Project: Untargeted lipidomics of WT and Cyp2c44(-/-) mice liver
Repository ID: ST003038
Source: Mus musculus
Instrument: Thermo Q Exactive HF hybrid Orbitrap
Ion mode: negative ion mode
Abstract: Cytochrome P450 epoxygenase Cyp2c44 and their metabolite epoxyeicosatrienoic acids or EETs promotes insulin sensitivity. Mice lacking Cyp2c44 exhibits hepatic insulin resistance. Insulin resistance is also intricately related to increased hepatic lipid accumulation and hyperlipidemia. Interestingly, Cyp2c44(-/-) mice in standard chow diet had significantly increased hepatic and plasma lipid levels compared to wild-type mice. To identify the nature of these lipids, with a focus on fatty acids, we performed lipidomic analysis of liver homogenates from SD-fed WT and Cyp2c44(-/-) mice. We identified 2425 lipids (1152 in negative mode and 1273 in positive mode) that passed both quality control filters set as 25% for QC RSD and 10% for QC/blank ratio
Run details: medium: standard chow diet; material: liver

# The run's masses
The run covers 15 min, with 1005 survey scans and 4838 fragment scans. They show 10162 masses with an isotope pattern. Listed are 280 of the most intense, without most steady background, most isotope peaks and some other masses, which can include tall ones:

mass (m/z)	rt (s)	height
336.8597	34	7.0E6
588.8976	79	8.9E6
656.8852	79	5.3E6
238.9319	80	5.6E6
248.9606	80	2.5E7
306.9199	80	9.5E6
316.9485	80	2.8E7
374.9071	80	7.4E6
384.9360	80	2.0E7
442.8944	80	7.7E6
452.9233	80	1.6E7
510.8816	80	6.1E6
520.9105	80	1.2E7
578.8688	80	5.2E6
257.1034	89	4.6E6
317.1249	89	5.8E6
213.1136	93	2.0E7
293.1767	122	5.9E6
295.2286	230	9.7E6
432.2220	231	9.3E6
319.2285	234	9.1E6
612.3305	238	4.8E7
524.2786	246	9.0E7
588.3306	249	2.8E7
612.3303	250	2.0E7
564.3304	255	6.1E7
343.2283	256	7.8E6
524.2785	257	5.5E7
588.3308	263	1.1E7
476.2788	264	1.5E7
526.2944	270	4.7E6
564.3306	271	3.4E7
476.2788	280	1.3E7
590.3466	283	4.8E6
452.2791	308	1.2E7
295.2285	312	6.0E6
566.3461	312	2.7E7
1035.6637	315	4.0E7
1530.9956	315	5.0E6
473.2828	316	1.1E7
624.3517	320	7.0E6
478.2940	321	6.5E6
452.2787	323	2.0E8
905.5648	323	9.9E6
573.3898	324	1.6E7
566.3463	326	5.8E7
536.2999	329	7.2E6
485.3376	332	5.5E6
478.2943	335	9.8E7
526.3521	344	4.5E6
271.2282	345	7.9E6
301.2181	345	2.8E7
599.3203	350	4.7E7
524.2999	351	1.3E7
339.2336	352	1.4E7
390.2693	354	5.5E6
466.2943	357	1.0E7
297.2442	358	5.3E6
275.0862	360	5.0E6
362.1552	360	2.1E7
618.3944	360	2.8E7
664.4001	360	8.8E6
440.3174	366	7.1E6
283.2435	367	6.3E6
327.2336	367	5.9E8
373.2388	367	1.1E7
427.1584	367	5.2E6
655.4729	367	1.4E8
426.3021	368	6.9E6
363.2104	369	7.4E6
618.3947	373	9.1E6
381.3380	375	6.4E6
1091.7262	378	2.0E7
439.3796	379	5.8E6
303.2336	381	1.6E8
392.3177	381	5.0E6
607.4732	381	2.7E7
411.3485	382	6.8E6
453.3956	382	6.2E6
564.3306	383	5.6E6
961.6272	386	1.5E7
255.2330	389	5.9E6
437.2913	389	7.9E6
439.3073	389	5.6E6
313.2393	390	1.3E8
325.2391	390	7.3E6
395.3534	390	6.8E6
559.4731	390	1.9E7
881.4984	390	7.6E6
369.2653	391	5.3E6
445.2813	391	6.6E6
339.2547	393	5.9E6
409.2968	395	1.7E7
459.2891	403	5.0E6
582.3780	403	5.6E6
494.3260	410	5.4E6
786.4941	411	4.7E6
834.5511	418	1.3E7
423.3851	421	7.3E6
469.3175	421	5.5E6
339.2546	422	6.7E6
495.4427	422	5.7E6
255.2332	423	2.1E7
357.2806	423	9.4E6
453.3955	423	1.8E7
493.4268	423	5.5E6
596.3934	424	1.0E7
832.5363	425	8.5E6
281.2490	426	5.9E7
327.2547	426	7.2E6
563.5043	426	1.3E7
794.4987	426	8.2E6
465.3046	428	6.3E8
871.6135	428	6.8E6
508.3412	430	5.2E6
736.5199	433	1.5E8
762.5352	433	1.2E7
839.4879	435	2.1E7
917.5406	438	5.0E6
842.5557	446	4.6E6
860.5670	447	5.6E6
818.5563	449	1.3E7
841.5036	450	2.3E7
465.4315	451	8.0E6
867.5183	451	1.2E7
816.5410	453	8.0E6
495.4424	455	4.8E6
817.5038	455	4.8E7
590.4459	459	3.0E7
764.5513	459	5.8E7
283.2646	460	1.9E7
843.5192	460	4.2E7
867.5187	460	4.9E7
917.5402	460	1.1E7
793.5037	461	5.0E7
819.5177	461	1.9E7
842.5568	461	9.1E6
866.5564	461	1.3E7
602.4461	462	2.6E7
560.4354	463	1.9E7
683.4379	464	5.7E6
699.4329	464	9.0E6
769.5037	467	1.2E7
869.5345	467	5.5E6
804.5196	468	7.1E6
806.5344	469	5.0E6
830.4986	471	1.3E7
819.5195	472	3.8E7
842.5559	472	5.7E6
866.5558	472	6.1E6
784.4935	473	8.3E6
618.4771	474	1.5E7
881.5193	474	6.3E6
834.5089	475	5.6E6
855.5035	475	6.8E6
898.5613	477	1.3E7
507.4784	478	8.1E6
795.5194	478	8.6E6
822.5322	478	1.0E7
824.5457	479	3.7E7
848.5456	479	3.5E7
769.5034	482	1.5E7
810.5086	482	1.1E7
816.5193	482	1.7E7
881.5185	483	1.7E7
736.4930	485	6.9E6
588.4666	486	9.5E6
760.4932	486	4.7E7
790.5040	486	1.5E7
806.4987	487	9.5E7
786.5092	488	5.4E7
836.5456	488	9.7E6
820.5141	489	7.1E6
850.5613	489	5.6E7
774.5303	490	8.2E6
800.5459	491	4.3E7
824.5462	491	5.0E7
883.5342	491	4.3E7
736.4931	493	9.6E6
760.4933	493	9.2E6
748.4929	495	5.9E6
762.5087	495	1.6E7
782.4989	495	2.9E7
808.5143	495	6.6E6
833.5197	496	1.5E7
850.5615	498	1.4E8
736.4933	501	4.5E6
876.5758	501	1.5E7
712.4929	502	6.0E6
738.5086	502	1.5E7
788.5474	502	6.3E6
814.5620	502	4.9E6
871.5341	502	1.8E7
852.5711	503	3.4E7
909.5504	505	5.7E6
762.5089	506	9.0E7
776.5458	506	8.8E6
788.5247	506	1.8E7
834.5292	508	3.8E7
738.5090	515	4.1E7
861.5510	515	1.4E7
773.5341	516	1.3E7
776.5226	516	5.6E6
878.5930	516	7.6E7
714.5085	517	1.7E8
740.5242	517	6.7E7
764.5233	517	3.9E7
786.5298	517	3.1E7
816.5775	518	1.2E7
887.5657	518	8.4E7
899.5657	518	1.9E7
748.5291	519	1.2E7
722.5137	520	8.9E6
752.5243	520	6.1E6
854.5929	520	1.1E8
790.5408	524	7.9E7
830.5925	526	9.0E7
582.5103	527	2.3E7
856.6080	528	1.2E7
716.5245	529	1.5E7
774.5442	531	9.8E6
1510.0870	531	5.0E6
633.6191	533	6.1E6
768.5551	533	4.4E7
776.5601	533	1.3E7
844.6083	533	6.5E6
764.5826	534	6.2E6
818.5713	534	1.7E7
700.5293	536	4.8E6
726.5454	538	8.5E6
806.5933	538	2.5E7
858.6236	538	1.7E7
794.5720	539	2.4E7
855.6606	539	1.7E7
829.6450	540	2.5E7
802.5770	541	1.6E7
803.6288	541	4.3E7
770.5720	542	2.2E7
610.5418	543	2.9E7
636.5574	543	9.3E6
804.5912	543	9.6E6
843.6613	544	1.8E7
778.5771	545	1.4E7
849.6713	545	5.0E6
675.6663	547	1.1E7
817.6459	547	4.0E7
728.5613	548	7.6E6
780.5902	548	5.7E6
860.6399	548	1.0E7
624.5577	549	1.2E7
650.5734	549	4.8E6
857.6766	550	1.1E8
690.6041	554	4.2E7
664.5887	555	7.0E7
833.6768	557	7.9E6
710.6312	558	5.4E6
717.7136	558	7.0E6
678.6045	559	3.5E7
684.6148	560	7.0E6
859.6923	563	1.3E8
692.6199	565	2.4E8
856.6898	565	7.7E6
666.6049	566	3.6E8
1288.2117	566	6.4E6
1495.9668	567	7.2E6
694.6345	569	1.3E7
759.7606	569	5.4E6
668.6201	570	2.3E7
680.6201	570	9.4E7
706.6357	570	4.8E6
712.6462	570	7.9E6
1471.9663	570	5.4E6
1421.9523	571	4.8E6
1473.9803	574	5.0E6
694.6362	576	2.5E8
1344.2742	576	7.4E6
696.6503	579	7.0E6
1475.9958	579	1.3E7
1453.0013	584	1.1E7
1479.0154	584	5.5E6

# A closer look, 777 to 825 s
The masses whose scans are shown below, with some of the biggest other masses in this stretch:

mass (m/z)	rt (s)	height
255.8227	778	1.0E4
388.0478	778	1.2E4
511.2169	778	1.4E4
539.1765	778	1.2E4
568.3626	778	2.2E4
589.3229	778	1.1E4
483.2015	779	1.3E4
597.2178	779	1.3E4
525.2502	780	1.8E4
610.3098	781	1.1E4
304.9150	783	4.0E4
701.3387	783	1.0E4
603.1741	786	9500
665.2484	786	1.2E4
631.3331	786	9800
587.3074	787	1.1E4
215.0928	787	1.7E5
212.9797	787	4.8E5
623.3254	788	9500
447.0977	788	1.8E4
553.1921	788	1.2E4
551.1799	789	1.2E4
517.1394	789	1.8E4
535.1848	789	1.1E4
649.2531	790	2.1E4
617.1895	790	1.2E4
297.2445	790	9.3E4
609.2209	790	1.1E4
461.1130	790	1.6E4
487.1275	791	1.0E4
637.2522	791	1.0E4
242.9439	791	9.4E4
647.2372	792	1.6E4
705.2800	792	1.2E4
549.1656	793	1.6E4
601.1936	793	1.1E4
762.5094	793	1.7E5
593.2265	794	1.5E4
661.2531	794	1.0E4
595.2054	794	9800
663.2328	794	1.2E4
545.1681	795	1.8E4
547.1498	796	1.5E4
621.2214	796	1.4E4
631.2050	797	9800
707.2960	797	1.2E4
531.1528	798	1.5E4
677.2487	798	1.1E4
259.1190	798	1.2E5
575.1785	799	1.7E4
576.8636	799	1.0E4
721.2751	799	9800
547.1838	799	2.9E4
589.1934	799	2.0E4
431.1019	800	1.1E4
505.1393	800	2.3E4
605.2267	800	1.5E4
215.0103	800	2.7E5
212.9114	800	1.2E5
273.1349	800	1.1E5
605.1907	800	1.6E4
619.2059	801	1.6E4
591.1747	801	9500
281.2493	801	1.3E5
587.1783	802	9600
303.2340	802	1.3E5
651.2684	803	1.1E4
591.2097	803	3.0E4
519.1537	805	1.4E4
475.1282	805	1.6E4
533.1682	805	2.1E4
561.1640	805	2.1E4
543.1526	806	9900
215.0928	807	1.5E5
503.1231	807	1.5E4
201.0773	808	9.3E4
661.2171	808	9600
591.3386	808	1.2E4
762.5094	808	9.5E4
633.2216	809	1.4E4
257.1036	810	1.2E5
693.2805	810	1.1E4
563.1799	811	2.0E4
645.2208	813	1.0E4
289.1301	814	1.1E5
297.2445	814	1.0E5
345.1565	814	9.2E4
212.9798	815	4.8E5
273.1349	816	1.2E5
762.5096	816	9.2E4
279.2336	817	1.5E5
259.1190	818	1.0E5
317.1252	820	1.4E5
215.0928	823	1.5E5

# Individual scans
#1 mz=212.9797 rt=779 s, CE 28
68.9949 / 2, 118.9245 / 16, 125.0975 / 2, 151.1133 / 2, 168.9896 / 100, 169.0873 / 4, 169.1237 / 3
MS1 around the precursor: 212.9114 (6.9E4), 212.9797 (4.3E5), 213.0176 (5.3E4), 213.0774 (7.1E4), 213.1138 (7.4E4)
Tentatively PFBA, O=C(O)C(F)(F)C(F)(F)C(F)(F)F (C4HF7O2, [M-H]-).
Assigned peaks:
168.9896 C3F7- (CO2 lost)
Candidates for C4HF7O2 [M-H]-, with the chance of each:
PFBA, O=C(O)C(F)(F)C(F)(F)C(F)(F)F, p=0.57
something else, p=0.43

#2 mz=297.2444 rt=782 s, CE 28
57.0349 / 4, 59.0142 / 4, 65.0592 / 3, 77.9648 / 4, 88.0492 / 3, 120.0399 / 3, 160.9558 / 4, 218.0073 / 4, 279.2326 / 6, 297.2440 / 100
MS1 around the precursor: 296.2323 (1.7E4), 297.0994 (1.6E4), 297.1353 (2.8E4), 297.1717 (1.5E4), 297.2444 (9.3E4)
The ion is C18H33O3-.

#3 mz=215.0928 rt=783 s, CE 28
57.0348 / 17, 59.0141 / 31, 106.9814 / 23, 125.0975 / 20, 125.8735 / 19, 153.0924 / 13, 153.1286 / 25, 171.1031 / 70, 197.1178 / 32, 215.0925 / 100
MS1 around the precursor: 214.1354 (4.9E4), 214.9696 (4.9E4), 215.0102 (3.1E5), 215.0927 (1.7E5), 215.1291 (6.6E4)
The ion is C10H15O5-.
Assigned peaks:
215.0925 precursor
171.1031 C9H15O3- (CO2 lost)
153.0924 C9H13O2- (CH2O3 lost)
125.0975 C8H13O- (C2H2O4 lost)
59.0141 C2H3O2- (C8H12O3 lost)
57.0348 C3H5O- (C7H10O4 lost)

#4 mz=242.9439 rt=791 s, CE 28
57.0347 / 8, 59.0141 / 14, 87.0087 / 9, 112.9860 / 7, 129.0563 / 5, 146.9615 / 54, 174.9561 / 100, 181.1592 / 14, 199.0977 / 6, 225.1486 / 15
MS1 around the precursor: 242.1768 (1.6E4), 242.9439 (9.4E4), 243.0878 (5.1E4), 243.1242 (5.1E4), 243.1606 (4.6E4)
By mass alone: 87.0087 C3H3O3-, 59.0141 C2H3O2-. The spectrum may be mixed.

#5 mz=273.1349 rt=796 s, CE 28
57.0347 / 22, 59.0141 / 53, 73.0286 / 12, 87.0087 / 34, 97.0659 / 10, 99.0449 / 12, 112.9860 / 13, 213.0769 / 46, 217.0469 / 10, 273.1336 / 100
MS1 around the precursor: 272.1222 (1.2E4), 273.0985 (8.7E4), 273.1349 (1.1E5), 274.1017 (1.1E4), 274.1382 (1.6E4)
The ion is C13H21O6-.
Assigned peaks:
273.1336 precursor
213.0769 C10H13O5- (C3H8O lost)
99.0449 C5H7O2- (C8H14O4 lost)
97.0659 C6H9O- (C7H12O5 lost)
87.0087 C3H3O3- (C10H18O3 lost)
73.0286 C3H5O2-
59.0141 C2H3O2-
57.0347 C3H5O-

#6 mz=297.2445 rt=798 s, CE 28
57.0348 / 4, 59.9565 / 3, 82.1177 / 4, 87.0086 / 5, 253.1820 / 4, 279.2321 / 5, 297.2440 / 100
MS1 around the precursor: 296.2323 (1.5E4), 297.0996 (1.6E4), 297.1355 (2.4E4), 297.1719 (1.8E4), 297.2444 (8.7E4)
The ion is C18H33O3-.
Assigned peaks:
297.2440 precursor
253.1820 C15H25O3- (C3H8 lost)
87.0086 C3H3O3-
57.0348 C3H5O-

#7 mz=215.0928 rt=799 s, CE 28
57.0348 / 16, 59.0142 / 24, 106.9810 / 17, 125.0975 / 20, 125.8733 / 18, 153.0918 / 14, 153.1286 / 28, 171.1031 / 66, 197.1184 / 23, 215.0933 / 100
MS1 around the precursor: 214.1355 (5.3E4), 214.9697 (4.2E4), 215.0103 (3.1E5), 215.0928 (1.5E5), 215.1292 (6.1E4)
The ion is C10H15O5-.
Assigned peaks:
215.0933 precursor
171.1031 C9H15O3- (CO2 lost)
153.0918 C9H13O2- (CH2O3 lost)
125.0975 C8H13O- (C2H2O4 lost)
59.0142 C2H3O2- (C8H12O3 lost)
57.0348 C3H5O- (C7H10O4 lost)

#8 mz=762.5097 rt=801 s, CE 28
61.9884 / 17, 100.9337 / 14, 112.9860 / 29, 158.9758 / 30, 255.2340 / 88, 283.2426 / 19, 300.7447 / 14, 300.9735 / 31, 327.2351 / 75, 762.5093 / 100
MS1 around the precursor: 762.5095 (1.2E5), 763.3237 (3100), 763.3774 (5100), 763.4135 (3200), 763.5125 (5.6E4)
The ion is C43H73NO8P-.
Assigned peaks:
762.5093 precursor
283.2426 C21H31-
255.2340 C16H31O2-

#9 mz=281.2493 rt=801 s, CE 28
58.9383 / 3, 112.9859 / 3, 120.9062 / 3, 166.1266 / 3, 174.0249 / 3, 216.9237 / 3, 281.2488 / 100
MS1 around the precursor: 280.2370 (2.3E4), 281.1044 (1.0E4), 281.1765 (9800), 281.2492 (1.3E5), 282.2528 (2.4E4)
Tentative composition C18H33O2-.

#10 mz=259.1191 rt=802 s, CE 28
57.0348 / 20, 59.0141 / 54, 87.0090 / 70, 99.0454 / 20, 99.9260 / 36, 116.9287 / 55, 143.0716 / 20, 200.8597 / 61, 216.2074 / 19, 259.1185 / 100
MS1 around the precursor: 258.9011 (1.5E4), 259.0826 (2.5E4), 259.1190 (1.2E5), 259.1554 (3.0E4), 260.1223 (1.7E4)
The ion is C12H19O6-.

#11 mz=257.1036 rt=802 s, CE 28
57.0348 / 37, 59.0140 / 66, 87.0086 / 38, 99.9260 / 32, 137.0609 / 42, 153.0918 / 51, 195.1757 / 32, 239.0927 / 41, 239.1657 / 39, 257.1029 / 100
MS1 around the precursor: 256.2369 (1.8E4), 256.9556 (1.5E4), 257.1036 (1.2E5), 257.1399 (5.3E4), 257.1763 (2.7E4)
The ion is C12H17O6-.
Assigned peaks:
257.1029 precursor
239.0927 C12H15O5- (H2O lost)
153.0918 C9H13O2- (C3H4O4 lost)
137.0609 C8H9O2- (C4H8O4 lost)
87.0086 C3H3O3- (C9H14O3 lost)
59.0140 C2H3O2- (C10H14O4 lost)
57.0348 C3H5O-

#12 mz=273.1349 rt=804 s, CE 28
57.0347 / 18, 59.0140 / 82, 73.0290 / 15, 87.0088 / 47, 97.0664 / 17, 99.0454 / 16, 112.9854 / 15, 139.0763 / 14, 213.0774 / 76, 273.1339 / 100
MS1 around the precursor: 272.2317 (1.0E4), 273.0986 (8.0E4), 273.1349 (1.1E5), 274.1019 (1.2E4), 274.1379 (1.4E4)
The ion is C13H21O6-.
Assigned peaks:
273.1339 precursor
213.0774 C10H13O5- (C3H8O lost)
139.0763 C8H11O2- (C5H10O4 lost)
99.0454 C5H7O2- (C8H14O4 lost)
97.0664 C6H9O- (C7H12O5 lost)
87.0088 C3H3O3- (C10H18O3 lost)
73.0290 C3H5O2-
59.0140 C2H3O2-
57.0347 C3H5O-

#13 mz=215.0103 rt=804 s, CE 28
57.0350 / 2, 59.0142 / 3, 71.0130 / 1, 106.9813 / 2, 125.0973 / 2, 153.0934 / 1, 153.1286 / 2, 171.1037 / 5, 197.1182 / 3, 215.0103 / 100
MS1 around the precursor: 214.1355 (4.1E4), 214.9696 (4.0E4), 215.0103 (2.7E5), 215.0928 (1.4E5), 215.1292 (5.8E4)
Tentative composition C10H3N2O4-. This spectrum alone may not be enough to confirm it. The spectrum may be mixed.

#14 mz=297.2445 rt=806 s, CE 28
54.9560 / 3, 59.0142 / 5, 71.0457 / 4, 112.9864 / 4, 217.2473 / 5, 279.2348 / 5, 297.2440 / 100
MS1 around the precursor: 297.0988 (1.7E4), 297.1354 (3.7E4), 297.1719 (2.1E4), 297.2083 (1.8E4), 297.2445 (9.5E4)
Tentative composition C18H33O3-. The spectrum may be mixed.

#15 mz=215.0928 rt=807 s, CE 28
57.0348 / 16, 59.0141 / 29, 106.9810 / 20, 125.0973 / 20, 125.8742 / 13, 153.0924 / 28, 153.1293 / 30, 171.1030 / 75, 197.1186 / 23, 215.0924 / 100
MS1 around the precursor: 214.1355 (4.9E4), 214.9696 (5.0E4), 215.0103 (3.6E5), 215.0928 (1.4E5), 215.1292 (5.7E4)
The ion is C10H15O5-.
Assigned peaks:
215.0924 precursor
171.1030 C9H15O3- (CO2 lost)
153.0924 C9H13O2- (CH2O3 lost)
125.0973 C8H13O- (C2H2O4 lost)
59.0141 C2H3O2- (C8H12O3 lost)
57.0348 C3H5O- (C7H10O4 lost)

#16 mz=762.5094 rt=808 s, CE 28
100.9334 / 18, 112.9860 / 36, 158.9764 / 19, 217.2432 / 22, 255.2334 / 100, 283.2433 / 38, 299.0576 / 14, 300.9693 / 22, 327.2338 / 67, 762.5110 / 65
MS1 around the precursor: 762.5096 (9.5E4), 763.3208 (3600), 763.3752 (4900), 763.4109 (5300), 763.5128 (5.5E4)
Lipid PE 38:6 (C43H74NO8P, [M-H]-); chains and positions are not fixed.
Assigned peaks:
762.5110 precursor
327.2338 C22H31O2-
283.2433 C21H31-
255.2334 C16H31O2-

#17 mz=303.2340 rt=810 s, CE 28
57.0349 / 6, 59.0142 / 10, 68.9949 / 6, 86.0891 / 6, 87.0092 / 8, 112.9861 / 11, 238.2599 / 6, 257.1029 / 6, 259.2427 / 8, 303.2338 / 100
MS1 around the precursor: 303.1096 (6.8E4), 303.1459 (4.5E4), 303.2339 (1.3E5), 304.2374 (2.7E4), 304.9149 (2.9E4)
The ion is C20H31O2-. A better scan would help confirm this. The spectrum may be mixed.

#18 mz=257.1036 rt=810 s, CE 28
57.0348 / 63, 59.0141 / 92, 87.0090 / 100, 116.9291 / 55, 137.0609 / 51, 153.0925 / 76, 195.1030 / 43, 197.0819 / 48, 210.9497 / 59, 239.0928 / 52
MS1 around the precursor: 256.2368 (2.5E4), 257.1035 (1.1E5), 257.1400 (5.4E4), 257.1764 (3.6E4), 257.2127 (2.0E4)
Mass differences fit H2O to 239.0928, C2H4O2 to 197.0819. Candidate ion formulas, none certain: C12H17O6-, score 0.90. Under C12H17O6-: fragment formulas: 239.0928 C12H15O5-, 197.0819 C10H13O4-, 195.1030 C11H15O3-, 153.0925 C9H13O2-, 137.0609 C8H9O2-, 87.0090 C3H3O3-, 59.0141 C2H3O2-, 57.0348 C3H5O-. The spectrum may be mixed.

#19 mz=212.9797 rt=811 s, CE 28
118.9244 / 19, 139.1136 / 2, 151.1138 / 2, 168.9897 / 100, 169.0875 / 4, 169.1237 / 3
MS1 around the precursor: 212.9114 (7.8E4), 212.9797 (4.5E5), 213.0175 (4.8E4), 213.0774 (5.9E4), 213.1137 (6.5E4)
Tentatively PFBA, O=C(O)C(F)(F)C(F)(F)C(F)(F)F (C4HF7O2, [M-H]-).
Assigned peaks:
168.9897 C3F7- (CO2 lost)
Candidates for C4HF7O2 [M-H]-, with the chance of each:
PFBA, O=C(O)C(F)(F)C(F)(F)C(F)(F)F, p=0.57
something else, p=0.43

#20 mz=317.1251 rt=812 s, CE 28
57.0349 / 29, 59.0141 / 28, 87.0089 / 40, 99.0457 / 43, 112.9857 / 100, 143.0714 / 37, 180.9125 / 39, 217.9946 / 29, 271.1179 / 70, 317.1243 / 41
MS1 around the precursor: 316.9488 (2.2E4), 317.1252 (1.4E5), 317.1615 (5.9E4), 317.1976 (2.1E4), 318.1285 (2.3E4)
Tentative composition C14H21O8-. Another ion of the same compound would help confirm this.

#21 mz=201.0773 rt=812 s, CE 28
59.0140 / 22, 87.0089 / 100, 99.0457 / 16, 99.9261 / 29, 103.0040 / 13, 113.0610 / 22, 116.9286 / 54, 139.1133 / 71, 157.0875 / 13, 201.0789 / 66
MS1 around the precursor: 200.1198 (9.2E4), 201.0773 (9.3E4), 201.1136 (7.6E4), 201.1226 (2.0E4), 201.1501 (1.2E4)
By mass alone: 157.0875 C8H13O3-, 113.0610 C6H9O2-, 103.0040 C3H3O4-, 99.0457 C5H7O2-, 87.0089 C3H3O3-, 59.0140 C2H3O2-. The spectrum may be mixed.

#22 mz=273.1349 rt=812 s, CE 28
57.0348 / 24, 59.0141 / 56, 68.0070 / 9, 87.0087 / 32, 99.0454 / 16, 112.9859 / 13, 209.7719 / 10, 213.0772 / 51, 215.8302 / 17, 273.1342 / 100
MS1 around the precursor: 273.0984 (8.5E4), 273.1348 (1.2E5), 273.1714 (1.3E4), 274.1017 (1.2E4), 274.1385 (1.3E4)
The ion is C13H21O6-.
Assigned peaks:
273.1342 precursor
213.0772 C10H13O5- (C3H8O lost)
99.0454 C5H7O2- (C8H14O4 lost)
87.0087 C3H3O3- (C10H18O3 lost)
59.0141 C2H3O2-
57.0348 C3H5O-

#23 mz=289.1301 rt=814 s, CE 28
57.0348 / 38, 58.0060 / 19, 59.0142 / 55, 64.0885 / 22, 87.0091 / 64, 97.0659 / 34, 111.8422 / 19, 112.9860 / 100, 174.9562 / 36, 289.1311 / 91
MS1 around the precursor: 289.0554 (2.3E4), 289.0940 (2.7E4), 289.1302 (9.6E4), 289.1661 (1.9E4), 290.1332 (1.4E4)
Tentative composition C13H21O7-. Another ion of the same compound would help confirm this.
Assigned peaks:
289.1311 precursor
97.0659 C6H9O- (C7H12O6 lost)
87.0091 C3H3O3-
59.0142 C2H3O2-
57.0348 C3H5O-

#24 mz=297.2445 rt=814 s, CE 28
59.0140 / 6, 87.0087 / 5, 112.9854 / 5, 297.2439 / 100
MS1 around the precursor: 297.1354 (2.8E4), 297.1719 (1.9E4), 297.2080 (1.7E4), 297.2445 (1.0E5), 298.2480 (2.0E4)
Tentative composition C18H33O3-.
Assigned peaks:
297.2439 precursor
87.0087 C3H3O3-
59.0140 C2H3O2-

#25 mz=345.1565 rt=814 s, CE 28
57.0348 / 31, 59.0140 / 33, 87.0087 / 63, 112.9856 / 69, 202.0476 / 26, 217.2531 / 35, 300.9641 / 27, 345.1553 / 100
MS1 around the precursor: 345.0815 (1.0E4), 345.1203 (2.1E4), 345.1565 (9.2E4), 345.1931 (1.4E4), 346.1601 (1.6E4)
Reads as magnesium adduct ion (MgC15H28NO4Cl-).

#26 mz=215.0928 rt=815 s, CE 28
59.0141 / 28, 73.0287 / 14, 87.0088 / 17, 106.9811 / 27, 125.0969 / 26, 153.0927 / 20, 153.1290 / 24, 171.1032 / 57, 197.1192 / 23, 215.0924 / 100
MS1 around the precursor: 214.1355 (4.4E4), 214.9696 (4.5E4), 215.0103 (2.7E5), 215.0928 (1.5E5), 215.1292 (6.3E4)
The ion is C10H15O5-.
Assigned peaks:
215.0924 precursor
171.1032 C9H15O3- (CO2 lost)
153.0927 C9H13O2- (CH2O3 lost)
125.0969 C8H13O- (C2H2O4 lost)
87.0088 C3H3O3- (C7H12O2 lost)
73.0287 C3H5O2- (C7H10O3 lost)
59.0141 C2H3O2- (C8H12O3 lost)

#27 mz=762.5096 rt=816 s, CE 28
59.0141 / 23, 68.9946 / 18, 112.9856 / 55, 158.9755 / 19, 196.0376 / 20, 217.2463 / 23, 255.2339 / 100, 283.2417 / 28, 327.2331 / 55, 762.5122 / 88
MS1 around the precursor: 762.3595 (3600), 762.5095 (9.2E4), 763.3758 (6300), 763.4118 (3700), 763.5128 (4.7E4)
phosphatidylethanolamine; PE 16:0_22:6; C43H74NO8P; [M-H]-. Double-bond positions are not determined.
Assigned peaks:
762.5122 precursor
327.2331 C22H31O2-
255.2339 C16H31O2-
196.0376 C5H11NO5P-
59.0141 C2H3O2-

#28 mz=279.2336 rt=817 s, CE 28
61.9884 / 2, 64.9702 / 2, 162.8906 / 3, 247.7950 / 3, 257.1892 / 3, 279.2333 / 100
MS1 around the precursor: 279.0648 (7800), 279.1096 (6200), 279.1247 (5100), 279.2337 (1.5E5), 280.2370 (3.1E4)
Tentative composition C18H31O2-.

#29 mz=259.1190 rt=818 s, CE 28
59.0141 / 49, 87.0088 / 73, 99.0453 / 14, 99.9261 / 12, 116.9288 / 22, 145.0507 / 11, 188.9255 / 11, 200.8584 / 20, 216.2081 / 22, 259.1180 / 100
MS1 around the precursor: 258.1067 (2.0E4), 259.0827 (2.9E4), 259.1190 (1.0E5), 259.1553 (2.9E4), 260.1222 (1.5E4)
The ion is C12H19O6-.
Assigned peaks:
259.1180 precursor
145.0507 C6H9O4- (C6H10O2 lost)
99.0453 C5H7O2- (C7H12O4 lost)
87.0088 C3H3O3- (C9H16O3 lost)
59.0141 C2H3O2-

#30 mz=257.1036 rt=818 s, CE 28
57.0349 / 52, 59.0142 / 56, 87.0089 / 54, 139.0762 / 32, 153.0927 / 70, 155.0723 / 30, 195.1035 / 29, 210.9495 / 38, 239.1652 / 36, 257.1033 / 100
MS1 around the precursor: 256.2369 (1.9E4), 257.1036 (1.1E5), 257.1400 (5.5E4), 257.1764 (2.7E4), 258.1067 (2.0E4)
The ion is C12H17O6-.
Assigned peaks:
257.1033 precursor
195.1035 C11H15O3- (CH2O3 lost)
155.0723 C8H11O3- (C4H6O3 lost)
153.0927 C9H13O2- (C3H4O4 lost)
139.0762 C8H11O2- (C4H6O4 lost)
87.0089 C3H3O3- (C9H14O3 lost)
59.0142 C2H3O2- (C10H14O4 lost)
57.0349 C3H5O-

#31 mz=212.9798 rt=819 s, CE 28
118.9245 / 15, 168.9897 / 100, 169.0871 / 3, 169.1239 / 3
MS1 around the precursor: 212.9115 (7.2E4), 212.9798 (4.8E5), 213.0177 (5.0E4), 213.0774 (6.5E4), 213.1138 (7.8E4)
Tentatively PFBA, O=C(O)C(F)(F)C(F)(F)C(F)(F)F (C4HF7O2, [M-H]-).
Assigned peaks:
168.9897 C3F7- (CO2 lost)
Candidates for C4HF7O2 [M-H]-, with the chance of each:
PFBA, O=C(O)C(F)(F)C(F)(F)C(F)(F)F, p=0.57
something else, p=0.43

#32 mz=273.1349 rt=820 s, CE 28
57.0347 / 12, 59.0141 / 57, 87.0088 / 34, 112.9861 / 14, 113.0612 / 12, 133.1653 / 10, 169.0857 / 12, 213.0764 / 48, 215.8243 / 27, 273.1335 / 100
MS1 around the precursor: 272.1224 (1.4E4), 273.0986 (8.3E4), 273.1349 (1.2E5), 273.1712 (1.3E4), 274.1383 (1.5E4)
The ion is C13H21O6-.
Assigned peaks:
273.1335 precursor
213.0764 C10H13O5- (C3H8O lost)
113.0612 C6H9O2- (C7H12O4 lost)
87.0088 C3H3O3- (C10H18O3 lost)
59.0141 C2H3O2-
57.0347 C3H5O-

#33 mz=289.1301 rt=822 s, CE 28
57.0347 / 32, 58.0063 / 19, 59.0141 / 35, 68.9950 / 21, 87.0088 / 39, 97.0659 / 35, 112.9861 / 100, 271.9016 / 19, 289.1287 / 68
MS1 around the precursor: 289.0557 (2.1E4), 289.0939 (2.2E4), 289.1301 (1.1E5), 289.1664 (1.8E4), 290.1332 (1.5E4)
Tentative composition C13H21O7-. Another ion of the same compound would help confirm this.
Assigned peaks:
289.1287 precursor
97.0659 C6H9O- (C7H12O6 lost)
87.0088 C3H3O3-
59.0141 C2H3O2-
57.0347 C3H5O-

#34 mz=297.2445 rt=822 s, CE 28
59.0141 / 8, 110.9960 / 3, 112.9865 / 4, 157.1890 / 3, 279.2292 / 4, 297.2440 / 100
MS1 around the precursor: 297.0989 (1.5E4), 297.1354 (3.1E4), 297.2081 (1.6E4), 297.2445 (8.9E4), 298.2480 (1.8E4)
The ion is C18H33O3-.

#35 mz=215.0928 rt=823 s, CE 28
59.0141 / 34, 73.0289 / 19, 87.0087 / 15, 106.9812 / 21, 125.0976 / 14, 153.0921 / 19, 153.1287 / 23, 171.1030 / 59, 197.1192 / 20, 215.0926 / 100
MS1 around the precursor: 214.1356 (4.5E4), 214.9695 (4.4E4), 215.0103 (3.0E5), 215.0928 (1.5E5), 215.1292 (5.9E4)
The ion is C10H15O5-.
Assigned peaks:
215.0926 precursor
171.1030 C9H15O3- (CO2 lost)
153.0921 C9H13O2- (CH2O3 lost)
125.0976 C8H13O- (C2H2O4 lost)
87.0087 C3H3O3- (C7H12O2 lost)
73.0289 C3H5O2- (C7H10O3 lost)
59.0141 C2H3O2- (C8H12O3 lost)

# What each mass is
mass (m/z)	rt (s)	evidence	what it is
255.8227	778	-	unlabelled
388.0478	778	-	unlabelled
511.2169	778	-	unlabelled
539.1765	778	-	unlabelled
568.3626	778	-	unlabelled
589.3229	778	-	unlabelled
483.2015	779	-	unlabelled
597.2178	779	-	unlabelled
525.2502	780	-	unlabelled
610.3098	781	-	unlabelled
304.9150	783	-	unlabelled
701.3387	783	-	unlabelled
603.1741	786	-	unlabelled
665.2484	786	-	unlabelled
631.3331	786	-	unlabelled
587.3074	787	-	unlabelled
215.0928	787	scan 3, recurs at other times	C10H15O5- (perhaps background, or a peak's tail)
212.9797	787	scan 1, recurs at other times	tentatively PFBA, C4HF7O2 [M-H]-, usually a lab contaminant (perhaps background, or a peak's tail)
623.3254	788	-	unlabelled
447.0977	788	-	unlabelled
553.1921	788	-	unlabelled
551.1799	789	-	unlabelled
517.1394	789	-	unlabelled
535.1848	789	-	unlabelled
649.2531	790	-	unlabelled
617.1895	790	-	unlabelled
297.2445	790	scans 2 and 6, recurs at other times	probably C18H33O3- (perhaps background, or a peak's tail)
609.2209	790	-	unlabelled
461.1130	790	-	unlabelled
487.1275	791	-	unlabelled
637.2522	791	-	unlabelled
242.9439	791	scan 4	unlabelled
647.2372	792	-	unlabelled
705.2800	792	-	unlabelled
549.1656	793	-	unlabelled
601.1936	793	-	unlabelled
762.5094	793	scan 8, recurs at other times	C43H73NO8P- (perhaps background, or a peak's tail)
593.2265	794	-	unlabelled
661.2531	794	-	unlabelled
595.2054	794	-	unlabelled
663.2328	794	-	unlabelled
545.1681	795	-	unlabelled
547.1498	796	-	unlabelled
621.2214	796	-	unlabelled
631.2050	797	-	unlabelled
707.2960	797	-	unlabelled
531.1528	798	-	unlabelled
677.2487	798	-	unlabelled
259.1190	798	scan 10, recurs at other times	probably C12H19O6- (perhaps background, or a peak's tail)
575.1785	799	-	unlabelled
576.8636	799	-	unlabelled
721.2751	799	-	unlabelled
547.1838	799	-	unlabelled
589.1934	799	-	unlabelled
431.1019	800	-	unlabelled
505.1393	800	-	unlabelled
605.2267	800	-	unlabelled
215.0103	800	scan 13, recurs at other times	tentatively C10H3N2O4- (the spectrum may be mixed) (perhaps background, or a peak's tail)
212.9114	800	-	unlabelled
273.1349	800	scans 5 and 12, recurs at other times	C13H21O6- (perhaps background, or a peak's tail)
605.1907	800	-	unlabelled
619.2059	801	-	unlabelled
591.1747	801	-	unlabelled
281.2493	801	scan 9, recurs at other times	tentatively C18H33O2- (perhaps background, or a peak's tail)
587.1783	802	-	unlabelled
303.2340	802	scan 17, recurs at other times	probably C20H31O2- (the spectrum may be mixed) (perhaps background, or a peak's tail)
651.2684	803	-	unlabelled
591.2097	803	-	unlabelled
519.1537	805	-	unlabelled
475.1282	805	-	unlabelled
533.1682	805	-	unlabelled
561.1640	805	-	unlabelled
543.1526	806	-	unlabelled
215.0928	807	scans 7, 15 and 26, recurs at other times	C10H15O5- (perhaps background, or a peak's tail)
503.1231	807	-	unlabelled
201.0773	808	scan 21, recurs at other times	unlabelled (perhaps background, or a peak's tail)
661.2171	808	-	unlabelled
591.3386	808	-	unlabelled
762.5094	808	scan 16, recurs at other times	PE 38:6, C43H74NO8P [M-H]- (perhaps background, or a peak's tail)
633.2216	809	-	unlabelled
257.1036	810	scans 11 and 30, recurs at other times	C12H17O6- (perhaps background, or a peak's tail)
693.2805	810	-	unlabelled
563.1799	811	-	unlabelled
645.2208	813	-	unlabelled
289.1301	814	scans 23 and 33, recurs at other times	tentatively C13H21O7- (perhaps background, or a peak's tail)
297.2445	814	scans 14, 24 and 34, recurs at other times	tentatively C18H33O3- (the spectrum may be mixed) (perhaps background, or a peak's tail)
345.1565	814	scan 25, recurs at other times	probably a magnesium adduct ion (perhaps background, or a peak's tail)
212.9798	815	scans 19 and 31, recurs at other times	tentatively PFBA, C4HF7O2 [M-H]-, usually a lab contaminant (perhaps background, or a peak's tail)
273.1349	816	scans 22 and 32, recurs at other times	C13H21O6- (perhaps background, or a peak's tail)
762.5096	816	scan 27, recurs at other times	PE 16:0_22:6, C43H74NO8P [M-H]- (perhaps background, or a peak's tail)
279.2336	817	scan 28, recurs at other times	tentatively C18H31O2- (perhaps background, or a peak's tail)
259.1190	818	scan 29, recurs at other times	C12H19O6- (perhaps background, or a peak's tail)
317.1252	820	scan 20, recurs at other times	tentatively C14H21O8- (perhaps background, or a peak's tail)
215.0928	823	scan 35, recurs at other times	C10H15O5- (perhaps background, or a peak's tail)